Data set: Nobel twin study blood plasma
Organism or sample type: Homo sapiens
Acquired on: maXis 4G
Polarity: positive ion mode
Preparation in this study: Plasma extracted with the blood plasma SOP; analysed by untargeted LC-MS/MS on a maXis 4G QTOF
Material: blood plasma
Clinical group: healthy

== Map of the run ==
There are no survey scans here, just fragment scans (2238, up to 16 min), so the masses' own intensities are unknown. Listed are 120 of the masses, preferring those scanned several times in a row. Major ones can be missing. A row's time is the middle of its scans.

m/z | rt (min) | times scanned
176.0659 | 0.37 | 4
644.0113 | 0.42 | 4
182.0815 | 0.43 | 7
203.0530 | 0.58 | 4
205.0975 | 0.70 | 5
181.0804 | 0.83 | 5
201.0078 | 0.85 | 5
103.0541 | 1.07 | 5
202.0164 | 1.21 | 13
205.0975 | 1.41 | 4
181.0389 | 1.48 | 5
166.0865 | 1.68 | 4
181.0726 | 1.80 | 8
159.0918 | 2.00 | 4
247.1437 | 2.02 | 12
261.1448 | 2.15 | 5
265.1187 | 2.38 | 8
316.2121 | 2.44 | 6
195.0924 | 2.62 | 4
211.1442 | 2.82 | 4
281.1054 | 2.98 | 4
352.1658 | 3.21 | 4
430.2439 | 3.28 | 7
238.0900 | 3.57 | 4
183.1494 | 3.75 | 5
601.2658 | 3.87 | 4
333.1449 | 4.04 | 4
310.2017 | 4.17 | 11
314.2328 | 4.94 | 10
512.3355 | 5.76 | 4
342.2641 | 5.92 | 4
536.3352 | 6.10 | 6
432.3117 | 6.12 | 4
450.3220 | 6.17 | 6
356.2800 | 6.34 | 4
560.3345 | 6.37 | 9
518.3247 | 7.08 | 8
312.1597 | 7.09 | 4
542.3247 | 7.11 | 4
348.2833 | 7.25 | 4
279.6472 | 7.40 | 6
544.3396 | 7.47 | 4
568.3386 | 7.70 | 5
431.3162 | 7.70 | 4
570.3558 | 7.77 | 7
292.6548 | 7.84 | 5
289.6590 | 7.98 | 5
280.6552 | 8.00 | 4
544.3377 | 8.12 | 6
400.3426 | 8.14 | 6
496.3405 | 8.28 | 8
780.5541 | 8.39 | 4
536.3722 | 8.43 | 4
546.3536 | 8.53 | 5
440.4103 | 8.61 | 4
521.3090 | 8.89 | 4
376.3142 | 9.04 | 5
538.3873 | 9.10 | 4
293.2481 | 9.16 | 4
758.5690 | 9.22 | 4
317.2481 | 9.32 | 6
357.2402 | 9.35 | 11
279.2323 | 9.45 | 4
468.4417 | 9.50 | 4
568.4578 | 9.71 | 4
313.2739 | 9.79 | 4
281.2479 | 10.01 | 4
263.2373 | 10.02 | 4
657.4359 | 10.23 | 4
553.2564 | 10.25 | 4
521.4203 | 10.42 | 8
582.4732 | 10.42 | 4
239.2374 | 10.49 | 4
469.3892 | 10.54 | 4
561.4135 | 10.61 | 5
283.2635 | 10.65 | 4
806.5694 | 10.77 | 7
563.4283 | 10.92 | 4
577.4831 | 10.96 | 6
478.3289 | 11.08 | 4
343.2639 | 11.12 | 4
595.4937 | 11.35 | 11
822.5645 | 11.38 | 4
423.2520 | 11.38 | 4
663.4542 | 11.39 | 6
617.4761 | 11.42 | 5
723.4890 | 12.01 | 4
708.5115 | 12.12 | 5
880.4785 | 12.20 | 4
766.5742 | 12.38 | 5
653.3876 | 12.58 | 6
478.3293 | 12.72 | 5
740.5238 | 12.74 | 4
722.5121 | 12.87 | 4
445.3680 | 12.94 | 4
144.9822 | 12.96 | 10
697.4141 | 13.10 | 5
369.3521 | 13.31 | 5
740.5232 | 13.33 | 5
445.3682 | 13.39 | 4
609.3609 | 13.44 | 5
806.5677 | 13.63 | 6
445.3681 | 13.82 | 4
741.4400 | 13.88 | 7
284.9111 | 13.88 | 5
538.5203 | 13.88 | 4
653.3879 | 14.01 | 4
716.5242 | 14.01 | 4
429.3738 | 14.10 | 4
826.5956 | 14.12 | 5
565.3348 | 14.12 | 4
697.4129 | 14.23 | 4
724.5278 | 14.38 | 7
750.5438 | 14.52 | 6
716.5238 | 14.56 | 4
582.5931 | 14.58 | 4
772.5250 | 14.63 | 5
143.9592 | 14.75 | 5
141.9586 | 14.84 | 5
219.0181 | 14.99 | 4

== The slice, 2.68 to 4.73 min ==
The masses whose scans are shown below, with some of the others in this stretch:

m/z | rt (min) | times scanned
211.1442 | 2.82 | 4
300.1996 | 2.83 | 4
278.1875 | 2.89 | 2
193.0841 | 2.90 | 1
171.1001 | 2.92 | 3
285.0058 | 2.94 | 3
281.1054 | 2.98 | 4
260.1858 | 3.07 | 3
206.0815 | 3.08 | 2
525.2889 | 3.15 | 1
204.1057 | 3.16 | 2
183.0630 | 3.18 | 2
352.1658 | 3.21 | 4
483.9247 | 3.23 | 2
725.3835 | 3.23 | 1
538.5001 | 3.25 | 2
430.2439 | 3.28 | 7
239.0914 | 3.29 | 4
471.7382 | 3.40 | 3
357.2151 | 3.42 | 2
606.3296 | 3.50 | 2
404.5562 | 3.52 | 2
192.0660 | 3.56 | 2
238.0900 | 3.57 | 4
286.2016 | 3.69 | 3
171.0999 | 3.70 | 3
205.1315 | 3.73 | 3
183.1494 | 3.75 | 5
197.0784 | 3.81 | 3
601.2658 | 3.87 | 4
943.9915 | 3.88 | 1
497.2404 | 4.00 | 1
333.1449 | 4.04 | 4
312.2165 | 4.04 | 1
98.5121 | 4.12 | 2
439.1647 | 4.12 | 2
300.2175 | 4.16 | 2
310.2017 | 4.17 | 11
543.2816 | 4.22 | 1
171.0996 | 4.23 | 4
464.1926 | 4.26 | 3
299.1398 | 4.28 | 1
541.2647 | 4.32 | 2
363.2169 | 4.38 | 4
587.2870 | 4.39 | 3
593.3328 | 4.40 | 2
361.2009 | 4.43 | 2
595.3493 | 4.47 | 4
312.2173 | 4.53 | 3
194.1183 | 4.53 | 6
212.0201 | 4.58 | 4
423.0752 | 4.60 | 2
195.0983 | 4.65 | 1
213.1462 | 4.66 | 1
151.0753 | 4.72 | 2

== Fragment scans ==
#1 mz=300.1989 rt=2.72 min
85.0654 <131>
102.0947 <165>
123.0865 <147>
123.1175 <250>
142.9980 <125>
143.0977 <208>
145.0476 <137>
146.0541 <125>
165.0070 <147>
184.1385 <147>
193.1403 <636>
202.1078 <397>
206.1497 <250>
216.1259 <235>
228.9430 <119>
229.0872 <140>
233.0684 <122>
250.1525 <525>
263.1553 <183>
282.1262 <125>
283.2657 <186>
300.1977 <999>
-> Low-mass fragments fit 85.0654 C5H9O+.

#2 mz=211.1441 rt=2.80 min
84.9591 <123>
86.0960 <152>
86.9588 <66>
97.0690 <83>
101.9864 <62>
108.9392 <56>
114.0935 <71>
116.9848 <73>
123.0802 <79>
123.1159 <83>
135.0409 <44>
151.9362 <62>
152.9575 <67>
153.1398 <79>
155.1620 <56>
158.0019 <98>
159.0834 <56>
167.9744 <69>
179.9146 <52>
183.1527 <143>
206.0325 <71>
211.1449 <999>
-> Tentative composition C11H19N2O2+.

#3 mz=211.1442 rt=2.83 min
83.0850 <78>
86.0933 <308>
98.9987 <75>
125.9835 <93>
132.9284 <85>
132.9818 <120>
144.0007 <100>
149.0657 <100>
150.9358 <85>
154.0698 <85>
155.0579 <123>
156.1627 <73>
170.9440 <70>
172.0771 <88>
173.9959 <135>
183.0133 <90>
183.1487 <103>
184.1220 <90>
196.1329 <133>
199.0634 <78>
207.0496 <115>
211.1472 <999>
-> Precursor loses CO to 183.1487.

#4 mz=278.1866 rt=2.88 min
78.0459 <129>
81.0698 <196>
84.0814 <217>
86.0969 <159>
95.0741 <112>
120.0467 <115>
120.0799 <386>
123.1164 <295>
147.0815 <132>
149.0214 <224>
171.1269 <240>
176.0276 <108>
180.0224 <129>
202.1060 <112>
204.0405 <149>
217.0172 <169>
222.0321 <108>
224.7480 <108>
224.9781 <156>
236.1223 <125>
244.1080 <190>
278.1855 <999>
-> Low-mass fragments fit 86.0969 C5H12N+, 81.0698 C6H9+. Possible markers: 86.0969 (leucine or isoleucine immonium).

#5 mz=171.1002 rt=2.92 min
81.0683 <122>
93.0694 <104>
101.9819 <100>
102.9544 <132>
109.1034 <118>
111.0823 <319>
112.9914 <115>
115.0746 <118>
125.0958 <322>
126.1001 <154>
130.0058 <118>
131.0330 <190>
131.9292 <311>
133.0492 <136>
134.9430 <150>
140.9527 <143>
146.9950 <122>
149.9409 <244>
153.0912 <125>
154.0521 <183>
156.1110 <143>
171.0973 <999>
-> Precursor loses CH2O2 to 125.0958. Low-mass fragments fit 153.0912 C9H13O2+, 125.0958 C8H13O+.

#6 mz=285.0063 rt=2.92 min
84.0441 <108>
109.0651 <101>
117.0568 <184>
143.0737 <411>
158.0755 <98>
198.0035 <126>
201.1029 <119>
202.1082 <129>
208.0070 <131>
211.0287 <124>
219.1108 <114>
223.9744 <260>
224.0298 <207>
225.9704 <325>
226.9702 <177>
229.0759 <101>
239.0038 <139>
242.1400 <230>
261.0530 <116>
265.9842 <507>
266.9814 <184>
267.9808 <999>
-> Precursor loses NH3 to 267.9808. Low-mass fragments fit 84.0441 C4H6NO+.

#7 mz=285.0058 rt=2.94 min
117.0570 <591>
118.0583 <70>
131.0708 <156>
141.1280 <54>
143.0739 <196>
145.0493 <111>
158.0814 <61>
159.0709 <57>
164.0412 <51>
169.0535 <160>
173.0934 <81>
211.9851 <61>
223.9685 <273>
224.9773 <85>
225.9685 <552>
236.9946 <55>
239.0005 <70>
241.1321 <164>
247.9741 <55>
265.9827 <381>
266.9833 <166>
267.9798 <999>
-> Precursor loses NH3 to 267.9798.

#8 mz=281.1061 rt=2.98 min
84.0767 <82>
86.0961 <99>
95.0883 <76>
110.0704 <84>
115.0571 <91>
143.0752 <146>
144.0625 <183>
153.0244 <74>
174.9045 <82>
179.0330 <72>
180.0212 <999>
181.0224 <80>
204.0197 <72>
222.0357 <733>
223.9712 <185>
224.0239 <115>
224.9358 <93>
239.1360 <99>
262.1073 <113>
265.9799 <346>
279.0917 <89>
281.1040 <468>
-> Tentative composition C14H18ClN2O2+. A better scan would help confirm this. Some main peaks are unassigned, so the spectrum may be mixed.

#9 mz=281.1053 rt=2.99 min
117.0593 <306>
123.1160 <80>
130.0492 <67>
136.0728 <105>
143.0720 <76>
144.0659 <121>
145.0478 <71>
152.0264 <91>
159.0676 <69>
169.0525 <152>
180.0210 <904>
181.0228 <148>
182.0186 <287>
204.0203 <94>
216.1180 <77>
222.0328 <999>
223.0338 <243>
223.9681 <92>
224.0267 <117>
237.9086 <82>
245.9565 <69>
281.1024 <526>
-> Precursor loses C3H9N to 222.0328.

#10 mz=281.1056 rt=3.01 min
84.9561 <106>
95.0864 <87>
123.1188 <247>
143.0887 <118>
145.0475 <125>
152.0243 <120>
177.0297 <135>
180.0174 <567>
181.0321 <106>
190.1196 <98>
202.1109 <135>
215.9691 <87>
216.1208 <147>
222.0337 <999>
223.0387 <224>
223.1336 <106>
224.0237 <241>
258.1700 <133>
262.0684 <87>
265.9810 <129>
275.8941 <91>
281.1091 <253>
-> Tentative composition C14H18ClN2O2+. A better scan would help confirm this. Some main peaks are unassigned, so the spectrum may be mixed.

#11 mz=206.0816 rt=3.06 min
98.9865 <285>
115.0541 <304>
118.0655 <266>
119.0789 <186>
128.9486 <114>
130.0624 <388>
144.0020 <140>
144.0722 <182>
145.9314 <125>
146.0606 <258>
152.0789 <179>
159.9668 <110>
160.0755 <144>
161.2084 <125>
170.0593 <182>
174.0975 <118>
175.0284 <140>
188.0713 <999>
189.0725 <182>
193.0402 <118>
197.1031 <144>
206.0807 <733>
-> Ion C11H12NO3+, likely [M+H]+ of C11H11NO3; structure open.

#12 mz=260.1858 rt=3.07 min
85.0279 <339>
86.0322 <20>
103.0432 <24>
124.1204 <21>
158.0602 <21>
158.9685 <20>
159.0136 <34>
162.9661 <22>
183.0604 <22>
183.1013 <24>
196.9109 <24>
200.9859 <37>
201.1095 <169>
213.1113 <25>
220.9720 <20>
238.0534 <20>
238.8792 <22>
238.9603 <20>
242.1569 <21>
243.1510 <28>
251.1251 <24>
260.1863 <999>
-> Tentative composition C13H26NO4+.
Annotated peaks:
85.0279: C4H5O2+
183.1013: C10H15O3+
260.1863: C13H26NO4+ precursor

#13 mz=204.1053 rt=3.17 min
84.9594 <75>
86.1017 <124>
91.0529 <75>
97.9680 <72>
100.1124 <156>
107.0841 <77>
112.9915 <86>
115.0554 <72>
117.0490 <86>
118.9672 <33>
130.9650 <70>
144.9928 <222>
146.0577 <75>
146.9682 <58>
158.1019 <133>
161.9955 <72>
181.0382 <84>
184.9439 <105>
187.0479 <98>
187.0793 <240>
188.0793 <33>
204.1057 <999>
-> Tentative composition C9H18NO2S+.

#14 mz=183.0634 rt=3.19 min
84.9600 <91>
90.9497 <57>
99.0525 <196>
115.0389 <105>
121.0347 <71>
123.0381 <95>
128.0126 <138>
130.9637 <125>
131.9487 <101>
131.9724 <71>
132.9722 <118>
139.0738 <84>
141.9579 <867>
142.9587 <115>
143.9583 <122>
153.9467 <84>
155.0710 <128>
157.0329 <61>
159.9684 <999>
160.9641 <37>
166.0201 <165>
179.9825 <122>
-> Reads as inorganic or metal-containing ion. A better scan would help confirm this.

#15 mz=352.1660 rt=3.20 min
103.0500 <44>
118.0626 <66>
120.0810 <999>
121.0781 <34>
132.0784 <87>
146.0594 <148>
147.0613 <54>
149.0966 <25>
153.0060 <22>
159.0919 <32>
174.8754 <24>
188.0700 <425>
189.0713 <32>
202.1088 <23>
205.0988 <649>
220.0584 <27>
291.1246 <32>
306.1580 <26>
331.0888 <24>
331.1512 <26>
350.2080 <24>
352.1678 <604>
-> Tentatively H-phe-trp-oh, NC(Cc1ccccc1)C(=O)NC(Cc1c[nH]c2ccccc12)C(=O)O or a related isomer (C20H21N3O3, [M+H]+). Class: Carboxylic acids and derivatives.
Annotated peaks:
103.0500: C3H7N2O2+
120.0810: C8H10N+
146.0594: C9H8NO+
188.0700: C11H10NO2+
352.1678: C20H22N3O3+ precursor

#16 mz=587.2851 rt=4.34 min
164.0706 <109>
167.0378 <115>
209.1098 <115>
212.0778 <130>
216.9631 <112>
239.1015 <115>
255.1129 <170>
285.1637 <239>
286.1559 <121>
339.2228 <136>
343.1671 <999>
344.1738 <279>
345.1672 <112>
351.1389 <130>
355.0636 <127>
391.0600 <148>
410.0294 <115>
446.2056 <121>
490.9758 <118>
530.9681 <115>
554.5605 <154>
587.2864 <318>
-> Tentative composition C33H39N4O6+. A better scan would help confirm this.

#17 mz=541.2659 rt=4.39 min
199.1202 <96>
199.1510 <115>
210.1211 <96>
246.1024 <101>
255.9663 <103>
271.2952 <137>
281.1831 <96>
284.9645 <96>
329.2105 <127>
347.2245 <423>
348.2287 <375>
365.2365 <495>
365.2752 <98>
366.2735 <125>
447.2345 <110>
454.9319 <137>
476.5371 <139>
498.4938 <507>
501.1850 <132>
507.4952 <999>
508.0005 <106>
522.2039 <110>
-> Tentative composition C27H41O11+. A better scan would help confirm this. Some main peaks are unassigned, so the spectrum may be mixed.

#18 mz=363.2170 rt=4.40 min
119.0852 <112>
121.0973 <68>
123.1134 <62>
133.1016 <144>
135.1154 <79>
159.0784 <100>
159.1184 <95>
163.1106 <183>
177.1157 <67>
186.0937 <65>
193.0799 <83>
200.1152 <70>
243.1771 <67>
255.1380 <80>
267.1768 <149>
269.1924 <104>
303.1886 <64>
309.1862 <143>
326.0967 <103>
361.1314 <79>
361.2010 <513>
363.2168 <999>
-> Ion C21H31O5+, likely [M+H]+ of C21H30O5; structure open.

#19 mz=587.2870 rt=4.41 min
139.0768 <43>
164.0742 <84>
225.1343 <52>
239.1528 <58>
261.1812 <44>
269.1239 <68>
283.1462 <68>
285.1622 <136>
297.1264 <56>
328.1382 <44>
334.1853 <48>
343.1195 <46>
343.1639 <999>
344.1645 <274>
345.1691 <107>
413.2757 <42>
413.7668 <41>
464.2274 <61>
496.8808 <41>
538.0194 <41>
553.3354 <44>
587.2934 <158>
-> Tentative composition C33H39N4O6+.

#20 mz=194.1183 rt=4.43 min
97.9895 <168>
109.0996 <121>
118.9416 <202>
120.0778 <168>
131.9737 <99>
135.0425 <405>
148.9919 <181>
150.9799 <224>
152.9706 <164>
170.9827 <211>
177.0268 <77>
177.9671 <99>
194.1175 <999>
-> Tentative composition C11H16NO2+. A better scan would help confirm this. Some main peaks are unassigned, so the spectrum may be mixed.

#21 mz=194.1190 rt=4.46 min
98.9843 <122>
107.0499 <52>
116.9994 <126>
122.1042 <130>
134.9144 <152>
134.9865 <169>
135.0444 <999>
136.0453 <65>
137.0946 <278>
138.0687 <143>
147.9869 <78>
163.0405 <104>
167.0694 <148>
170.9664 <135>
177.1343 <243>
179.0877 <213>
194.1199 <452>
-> Reads as inorganic or metal-containing ion. A better scan would help confirm this.

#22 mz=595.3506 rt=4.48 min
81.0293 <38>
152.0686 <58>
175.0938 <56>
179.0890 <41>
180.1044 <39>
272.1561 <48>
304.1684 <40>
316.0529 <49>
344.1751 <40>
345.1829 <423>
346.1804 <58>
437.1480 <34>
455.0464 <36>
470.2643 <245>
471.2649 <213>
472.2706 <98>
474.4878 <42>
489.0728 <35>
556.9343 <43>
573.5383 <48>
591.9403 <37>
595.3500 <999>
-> Tentative composition C33H47N4O6+. A better scan would help confirm this.
Annotated peaks:
272.1561: C21H20+•
344.1751: C22H22N3O+
345.1829: C22H23N3O+•
346.1804: C23H24NO2+
470.2643: C26H36N3O5+
471.2649: C30H35N2O3+
595.3500: C33H47N4O6+ precursor

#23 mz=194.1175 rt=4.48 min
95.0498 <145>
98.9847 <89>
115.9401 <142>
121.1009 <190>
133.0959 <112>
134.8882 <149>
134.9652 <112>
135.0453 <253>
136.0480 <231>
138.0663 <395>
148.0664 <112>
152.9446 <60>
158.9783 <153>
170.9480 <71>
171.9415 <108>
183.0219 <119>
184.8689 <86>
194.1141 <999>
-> Low-mass fragments fit 138.0663 C6H8N3O+, 121.1009 C9H13+, 95.0498 C6H7O+.

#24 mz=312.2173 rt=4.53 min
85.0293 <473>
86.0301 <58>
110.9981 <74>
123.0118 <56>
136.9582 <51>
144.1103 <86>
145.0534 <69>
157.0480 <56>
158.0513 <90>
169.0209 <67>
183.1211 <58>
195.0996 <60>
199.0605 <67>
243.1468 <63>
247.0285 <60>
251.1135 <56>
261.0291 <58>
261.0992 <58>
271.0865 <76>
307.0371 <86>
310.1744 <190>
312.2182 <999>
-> Tentative composition C17H30NO4+.

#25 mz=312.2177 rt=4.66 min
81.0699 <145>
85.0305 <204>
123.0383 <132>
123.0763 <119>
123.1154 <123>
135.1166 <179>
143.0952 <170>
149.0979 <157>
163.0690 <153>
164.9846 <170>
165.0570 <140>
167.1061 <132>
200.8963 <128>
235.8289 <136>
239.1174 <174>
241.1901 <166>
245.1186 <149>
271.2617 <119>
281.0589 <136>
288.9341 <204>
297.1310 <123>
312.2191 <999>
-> Low-mass fragments fit 135.1166 C10H15+, 81.0699 C6H9+.

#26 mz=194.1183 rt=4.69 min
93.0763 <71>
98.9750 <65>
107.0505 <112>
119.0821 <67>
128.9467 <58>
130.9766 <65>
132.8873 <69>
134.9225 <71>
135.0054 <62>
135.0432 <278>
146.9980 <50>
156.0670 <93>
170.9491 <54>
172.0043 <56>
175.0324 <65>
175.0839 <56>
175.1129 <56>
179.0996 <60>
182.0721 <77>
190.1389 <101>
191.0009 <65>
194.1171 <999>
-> Tentative composition C11H16NO2+. A better scan would help confirm this.

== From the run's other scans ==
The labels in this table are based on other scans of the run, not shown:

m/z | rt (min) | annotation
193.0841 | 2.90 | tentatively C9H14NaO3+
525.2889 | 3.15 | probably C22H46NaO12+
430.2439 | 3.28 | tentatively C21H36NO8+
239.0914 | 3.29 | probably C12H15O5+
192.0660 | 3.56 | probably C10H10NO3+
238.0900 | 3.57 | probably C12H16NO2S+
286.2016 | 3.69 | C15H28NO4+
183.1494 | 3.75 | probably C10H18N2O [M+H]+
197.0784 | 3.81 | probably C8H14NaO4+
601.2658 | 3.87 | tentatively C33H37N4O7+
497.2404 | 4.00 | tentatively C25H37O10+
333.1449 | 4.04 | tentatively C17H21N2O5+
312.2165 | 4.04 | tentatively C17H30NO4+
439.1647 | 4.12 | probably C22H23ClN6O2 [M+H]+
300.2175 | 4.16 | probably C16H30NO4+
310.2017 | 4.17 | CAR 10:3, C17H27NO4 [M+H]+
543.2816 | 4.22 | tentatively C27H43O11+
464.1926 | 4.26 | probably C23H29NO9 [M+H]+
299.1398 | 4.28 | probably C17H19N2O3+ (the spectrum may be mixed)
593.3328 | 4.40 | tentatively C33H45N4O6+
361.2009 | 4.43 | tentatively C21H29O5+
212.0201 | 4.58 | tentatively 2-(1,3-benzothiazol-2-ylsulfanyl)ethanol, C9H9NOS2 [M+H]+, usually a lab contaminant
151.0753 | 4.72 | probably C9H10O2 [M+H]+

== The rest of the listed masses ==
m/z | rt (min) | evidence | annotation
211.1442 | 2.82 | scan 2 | tentatively C11H19N2O2+
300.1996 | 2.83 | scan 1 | unassigned
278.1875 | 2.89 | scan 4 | unassigned
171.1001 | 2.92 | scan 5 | unassigned
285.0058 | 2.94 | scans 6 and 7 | unassigned
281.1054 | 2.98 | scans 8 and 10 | tentatively C14H18ClN2O2+ (the spectrum may be mixed)
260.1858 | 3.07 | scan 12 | tentatively C13H26NO4+
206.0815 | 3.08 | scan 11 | probably C11H11NO3 [M+H]+
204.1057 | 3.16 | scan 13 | tentatively C9H18NO2S+
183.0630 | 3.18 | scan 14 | probably an inorganic or metal-containing ion
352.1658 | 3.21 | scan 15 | tentatively H-phe-trp-oh or an isomer, C20H21N3O3 [M+H]+
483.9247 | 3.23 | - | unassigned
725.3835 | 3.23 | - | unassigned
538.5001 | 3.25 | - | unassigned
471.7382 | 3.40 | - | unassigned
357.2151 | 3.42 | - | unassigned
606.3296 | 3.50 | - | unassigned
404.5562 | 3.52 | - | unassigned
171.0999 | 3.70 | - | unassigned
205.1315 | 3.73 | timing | probably [M+Na]+ of the molecule that gives 183.1494 (C10H18N2O)
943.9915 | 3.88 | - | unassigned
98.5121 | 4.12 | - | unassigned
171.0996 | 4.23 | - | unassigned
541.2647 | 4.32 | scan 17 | tentatively C27H41O11+ (the spectrum may be mixed)
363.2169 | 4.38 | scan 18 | probably C21H30O5 [M+H]+
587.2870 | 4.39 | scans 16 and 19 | tentatively C33H39N4O6+
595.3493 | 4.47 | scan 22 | tentatively C33H47N4O6+
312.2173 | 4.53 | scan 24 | tentatively C17H30NO4+
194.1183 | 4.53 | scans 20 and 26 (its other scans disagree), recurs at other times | tentatively C11H16NO2+ (the spectrum may be mixed) (perhaps background, or a peak's tail)
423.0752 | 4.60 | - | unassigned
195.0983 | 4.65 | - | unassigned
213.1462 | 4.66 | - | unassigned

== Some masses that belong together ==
- At 3.75 min, 2 masses probably come from one molecule, C10H18N2O: 183.1494 [M+H]+ and 205.1315 [M+Na]+.